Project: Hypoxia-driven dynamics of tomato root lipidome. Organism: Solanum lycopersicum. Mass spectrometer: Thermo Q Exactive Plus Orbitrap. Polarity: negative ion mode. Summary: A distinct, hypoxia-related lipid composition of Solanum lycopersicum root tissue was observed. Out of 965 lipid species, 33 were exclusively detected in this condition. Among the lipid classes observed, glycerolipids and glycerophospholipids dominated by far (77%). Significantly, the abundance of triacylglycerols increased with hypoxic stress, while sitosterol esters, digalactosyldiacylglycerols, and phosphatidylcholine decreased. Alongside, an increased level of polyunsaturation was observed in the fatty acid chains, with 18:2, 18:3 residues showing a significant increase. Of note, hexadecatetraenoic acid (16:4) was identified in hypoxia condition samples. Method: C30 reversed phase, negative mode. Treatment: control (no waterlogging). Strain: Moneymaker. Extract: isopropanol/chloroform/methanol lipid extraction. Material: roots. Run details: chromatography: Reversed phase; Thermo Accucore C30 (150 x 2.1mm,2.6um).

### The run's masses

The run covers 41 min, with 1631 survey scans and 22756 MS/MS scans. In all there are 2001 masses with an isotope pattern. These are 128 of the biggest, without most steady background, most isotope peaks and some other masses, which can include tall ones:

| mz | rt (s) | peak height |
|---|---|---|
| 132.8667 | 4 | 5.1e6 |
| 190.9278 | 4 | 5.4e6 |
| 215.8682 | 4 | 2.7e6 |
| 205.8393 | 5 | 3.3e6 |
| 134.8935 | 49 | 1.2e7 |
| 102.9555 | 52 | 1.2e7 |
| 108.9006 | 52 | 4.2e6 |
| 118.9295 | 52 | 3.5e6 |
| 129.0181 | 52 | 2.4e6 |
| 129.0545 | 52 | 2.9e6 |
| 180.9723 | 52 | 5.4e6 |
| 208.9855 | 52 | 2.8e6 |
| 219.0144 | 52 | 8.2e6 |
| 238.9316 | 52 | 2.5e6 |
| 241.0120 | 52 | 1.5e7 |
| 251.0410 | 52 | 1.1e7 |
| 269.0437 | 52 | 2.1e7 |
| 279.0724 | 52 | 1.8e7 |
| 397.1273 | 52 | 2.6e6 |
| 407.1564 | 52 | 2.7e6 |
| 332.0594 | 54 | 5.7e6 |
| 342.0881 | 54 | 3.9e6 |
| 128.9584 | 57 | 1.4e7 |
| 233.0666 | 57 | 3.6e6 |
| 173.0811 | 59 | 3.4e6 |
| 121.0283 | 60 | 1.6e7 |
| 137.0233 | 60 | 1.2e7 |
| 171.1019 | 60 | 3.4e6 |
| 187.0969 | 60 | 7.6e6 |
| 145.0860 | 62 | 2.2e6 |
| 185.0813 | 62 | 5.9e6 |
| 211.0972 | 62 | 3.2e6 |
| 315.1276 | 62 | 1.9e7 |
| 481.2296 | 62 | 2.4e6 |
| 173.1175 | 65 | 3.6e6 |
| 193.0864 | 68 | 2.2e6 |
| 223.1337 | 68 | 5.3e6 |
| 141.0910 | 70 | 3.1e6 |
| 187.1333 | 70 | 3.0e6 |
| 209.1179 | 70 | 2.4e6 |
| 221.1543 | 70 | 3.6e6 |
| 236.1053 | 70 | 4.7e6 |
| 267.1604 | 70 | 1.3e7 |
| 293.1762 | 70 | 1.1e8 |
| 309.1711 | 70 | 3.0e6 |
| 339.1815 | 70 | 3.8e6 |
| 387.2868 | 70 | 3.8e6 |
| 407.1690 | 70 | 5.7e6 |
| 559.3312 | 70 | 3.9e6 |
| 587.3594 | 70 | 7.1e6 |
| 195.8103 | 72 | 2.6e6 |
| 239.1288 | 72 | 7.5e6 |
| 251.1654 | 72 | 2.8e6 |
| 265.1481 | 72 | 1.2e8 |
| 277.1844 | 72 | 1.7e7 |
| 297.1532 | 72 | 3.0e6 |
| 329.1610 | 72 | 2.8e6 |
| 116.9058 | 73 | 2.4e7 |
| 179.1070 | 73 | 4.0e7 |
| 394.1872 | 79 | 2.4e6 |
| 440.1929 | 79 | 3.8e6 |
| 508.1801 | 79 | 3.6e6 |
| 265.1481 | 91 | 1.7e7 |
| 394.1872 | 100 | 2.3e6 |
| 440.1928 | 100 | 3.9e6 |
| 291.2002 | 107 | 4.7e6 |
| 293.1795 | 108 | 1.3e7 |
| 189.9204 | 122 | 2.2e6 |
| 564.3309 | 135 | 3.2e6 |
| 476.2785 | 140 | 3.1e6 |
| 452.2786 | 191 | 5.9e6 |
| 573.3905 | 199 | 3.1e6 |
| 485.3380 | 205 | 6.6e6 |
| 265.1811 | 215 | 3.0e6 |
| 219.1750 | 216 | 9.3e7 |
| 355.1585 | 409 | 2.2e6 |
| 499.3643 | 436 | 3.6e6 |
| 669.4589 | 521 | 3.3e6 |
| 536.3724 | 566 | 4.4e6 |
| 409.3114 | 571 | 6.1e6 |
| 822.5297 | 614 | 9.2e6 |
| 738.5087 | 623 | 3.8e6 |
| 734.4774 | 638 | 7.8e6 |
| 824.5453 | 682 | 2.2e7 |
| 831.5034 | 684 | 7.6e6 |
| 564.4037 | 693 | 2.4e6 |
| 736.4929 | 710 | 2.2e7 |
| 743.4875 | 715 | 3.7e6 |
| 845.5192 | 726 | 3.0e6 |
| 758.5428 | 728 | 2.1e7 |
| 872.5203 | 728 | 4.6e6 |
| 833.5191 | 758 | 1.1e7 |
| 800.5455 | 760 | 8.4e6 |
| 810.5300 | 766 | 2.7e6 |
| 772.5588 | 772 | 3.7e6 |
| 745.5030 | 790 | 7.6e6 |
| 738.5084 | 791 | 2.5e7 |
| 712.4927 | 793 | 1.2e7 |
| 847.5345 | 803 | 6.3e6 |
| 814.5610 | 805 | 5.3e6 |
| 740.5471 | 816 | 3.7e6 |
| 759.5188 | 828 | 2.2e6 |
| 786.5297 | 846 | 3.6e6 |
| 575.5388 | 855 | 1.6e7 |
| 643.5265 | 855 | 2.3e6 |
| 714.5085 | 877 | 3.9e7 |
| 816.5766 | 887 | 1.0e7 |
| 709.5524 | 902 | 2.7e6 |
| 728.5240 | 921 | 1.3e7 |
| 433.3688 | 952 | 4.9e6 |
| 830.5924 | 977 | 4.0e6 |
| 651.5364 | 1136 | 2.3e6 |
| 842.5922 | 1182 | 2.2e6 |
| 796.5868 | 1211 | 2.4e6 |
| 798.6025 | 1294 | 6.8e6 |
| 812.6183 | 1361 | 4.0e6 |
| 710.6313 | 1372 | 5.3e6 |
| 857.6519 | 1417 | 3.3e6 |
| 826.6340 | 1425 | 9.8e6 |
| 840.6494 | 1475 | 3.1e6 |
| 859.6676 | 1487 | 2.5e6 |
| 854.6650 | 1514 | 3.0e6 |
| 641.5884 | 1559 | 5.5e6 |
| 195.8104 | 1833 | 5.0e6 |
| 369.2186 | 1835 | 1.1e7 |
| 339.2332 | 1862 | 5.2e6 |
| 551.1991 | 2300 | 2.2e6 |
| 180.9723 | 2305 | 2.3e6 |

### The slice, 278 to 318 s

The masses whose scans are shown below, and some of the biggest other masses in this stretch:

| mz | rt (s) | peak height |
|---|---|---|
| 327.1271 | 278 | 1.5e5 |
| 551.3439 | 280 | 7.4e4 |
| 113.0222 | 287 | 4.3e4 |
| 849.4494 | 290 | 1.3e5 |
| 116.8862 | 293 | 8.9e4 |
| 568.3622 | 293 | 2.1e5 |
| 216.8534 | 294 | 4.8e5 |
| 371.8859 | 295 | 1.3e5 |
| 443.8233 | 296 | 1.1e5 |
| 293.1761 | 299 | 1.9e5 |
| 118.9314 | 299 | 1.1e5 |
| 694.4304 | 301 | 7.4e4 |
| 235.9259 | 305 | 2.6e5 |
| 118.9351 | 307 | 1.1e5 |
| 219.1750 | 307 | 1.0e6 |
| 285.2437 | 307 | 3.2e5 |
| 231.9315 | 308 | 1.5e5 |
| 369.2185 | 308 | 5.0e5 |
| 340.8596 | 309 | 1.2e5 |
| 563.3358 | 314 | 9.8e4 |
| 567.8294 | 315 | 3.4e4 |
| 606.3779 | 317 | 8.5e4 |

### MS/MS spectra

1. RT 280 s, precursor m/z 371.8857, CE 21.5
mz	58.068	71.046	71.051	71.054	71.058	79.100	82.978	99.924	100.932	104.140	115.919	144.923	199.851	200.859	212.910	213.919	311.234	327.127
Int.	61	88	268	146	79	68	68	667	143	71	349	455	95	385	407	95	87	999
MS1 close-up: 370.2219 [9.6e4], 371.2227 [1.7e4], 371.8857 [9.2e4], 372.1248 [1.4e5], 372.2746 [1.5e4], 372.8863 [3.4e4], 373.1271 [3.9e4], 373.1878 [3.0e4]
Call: Reads as inorganic or metal-containing ion. Estimated probability 0.80. The spectrum may be mixed.

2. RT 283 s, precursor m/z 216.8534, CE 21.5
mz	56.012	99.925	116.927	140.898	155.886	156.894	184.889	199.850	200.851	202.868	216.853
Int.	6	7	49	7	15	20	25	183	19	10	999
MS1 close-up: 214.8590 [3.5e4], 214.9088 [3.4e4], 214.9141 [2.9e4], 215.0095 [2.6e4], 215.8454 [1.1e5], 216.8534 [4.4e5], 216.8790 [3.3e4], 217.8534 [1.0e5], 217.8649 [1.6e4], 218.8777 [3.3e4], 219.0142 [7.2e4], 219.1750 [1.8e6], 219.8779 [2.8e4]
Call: Reads as inorganic or metal-containing ion. Estimated probability 0.80.

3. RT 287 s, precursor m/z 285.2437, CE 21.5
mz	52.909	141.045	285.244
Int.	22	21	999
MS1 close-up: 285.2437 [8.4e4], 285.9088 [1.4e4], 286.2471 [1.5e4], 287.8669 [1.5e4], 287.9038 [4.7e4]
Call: Ion formula probably C17H33O3-. A better scan would help confirm this.

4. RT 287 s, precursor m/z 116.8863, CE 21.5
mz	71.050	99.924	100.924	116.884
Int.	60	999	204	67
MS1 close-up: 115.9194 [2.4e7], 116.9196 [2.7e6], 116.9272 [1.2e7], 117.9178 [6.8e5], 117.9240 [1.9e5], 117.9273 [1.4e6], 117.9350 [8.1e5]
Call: Reads as inorganic or metal-containing ion. A better scan would help confirm this. Estimated probability 0.78. The spectrum may be mixed.

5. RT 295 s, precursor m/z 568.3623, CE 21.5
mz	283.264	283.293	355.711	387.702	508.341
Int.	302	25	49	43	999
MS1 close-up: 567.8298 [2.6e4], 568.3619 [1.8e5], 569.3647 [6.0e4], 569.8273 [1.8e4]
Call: Level 3: LPC 18:0 | C26H54NO7P | [M+HCOO]-.
Annotated peaks:
- 283.264 C18H35O2-
- 508.341 C25H51NO7P- (C2H4O2 lost)

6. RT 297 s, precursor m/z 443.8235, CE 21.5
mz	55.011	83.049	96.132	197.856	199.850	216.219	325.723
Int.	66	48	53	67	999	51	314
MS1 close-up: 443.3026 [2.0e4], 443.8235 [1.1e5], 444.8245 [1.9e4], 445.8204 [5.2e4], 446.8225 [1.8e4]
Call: Reads as inorganic or metal-containing ion. Estimated probability 0.80.

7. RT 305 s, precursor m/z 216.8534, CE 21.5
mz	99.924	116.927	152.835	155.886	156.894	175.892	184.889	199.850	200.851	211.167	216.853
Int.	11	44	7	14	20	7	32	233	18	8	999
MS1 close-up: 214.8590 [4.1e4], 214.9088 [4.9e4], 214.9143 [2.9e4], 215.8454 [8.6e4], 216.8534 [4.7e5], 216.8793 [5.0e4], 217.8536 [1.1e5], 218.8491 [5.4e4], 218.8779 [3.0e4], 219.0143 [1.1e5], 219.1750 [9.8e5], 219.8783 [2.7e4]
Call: Reads as inorganic or metal-containing ion. Estimated probability 0.80.

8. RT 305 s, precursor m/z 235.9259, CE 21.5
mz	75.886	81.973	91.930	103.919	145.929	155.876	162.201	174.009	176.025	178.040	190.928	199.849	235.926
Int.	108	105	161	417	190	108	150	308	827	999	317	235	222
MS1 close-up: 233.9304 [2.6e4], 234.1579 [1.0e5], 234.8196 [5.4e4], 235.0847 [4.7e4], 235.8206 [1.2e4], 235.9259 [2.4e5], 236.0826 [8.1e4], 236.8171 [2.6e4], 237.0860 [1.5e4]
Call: Reads as inorganic or metal-containing ion. Estimated probability 0.80.

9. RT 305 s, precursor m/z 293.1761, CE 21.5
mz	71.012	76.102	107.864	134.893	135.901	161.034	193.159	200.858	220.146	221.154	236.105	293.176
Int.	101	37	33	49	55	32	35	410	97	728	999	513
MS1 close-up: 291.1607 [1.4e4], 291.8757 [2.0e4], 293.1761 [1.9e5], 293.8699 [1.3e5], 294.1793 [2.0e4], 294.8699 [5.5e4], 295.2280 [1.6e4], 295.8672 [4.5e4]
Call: Composition C17H25O4-; not identified further. A better scan would help confirm this. Estimated probability 0.97.
Annotated peaks:
- 221.154 C14H21O2- (C3H4O2 lost)
- 236.105 C13H16O4-•
- 293.176 C17H25O4- precursor

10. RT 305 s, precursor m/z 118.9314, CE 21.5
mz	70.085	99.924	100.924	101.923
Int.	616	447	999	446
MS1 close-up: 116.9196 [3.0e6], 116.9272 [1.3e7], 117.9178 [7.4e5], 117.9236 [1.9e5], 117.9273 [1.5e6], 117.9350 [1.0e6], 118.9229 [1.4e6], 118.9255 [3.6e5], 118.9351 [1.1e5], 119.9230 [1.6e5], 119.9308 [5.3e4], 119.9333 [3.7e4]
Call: Reads as inorganic or metal-containing ion. Estimated probability 0.80. The spectrum may be mixed.

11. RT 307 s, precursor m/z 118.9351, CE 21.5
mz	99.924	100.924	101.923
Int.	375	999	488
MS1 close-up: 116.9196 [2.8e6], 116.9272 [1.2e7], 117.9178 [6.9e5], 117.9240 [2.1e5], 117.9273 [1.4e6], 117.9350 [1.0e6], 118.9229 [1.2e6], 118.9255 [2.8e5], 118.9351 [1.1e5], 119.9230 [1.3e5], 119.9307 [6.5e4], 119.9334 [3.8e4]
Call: Reads as inorganic or metal-containing ion. A better scan would help confirm this. Estimated probability 0.78. The spectrum may be mixed.

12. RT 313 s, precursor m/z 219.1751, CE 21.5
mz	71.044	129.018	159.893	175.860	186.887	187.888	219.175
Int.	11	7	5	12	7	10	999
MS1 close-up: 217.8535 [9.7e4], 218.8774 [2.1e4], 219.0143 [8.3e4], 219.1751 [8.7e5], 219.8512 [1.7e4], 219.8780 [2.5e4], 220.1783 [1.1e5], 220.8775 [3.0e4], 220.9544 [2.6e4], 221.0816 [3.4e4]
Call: Reads as inorganic or metal-containing ion. A better scan would help confirm this. Estimated probability 0.78.

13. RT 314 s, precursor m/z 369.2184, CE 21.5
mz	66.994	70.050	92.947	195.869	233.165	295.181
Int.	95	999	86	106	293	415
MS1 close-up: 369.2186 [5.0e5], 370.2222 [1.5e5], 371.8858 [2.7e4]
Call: Ion formula probably C22H29N2O3-. A better scan would help confirm this.

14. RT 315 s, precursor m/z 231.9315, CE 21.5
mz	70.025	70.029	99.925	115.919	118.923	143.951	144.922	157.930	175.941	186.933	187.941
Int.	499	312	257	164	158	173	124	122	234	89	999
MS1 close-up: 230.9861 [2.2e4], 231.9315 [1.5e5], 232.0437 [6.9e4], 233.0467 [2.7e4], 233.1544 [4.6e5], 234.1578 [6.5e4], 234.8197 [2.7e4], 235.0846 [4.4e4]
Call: Reads as inorganic or metal-containing ion. Estimated probability 0.80.

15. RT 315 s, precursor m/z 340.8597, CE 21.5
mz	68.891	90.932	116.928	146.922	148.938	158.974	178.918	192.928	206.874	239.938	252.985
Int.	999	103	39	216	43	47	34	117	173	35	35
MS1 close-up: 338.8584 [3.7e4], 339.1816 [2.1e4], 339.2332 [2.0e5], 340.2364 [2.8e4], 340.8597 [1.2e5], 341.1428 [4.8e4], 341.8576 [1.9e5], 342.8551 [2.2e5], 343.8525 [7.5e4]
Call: Reads as inorganic or metal-containing ion. Estimated probability 0.65.

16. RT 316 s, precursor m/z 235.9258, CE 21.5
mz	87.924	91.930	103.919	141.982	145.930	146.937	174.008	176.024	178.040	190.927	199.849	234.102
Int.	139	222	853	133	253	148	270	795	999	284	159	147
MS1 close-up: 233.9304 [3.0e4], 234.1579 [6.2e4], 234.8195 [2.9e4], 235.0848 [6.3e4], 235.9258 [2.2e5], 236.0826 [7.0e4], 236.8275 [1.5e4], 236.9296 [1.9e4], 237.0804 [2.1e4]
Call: Reads as inorganic or metal-containing ion. Estimated probability 0.80.

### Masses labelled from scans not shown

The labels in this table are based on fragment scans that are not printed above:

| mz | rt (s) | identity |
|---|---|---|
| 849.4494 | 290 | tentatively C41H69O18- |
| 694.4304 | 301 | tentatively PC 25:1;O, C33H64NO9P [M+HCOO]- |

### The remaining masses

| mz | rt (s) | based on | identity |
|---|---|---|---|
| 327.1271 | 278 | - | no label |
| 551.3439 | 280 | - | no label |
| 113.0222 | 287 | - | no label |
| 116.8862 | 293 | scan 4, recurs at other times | probably an inorganic or metal-containing ion (perhaps background, or a peak's tail) |
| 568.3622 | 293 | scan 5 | LPC 18:0, C26H54NO7P [M+HCOO]- |
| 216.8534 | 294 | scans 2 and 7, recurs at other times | probably an inorganic or metal-containing ion (perhaps background, or a peak's tail) |
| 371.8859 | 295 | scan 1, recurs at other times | probably an inorganic or metal-containing ion (perhaps background, or a peak's tail) |
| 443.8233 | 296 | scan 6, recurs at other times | probably an inorganic or metal-containing ion (perhaps background, or a peak's tail) |
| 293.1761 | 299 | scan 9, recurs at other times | probably C17H25O4- (perhaps background, or a peak's tail) |
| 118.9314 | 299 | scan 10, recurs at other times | probably an inorganic or metal-containing ion (perhaps background, or a peak's tail) |
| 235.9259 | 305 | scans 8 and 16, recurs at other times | probably an inorganic or metal-containing ion (perhaps background, or a peak's tail) |
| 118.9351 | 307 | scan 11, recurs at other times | probably an inorganic or metal-containing ion (perhaps background, or a peak's tail) |
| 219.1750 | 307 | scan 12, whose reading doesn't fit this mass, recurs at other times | no label (perhaps background, or a peak's tail) |
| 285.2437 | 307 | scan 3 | tentatively C17H33O3- |
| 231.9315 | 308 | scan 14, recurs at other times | probably an inorganic or metal-containing ion (perhaps background, or a peak's tail) |
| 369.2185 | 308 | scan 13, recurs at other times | tentatively C22H29N2O3- (perhaps background, or a peak's tail) |
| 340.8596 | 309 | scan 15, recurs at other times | probably an inorganic or metal-containing ion (perhaps background, or a peak's tail) |
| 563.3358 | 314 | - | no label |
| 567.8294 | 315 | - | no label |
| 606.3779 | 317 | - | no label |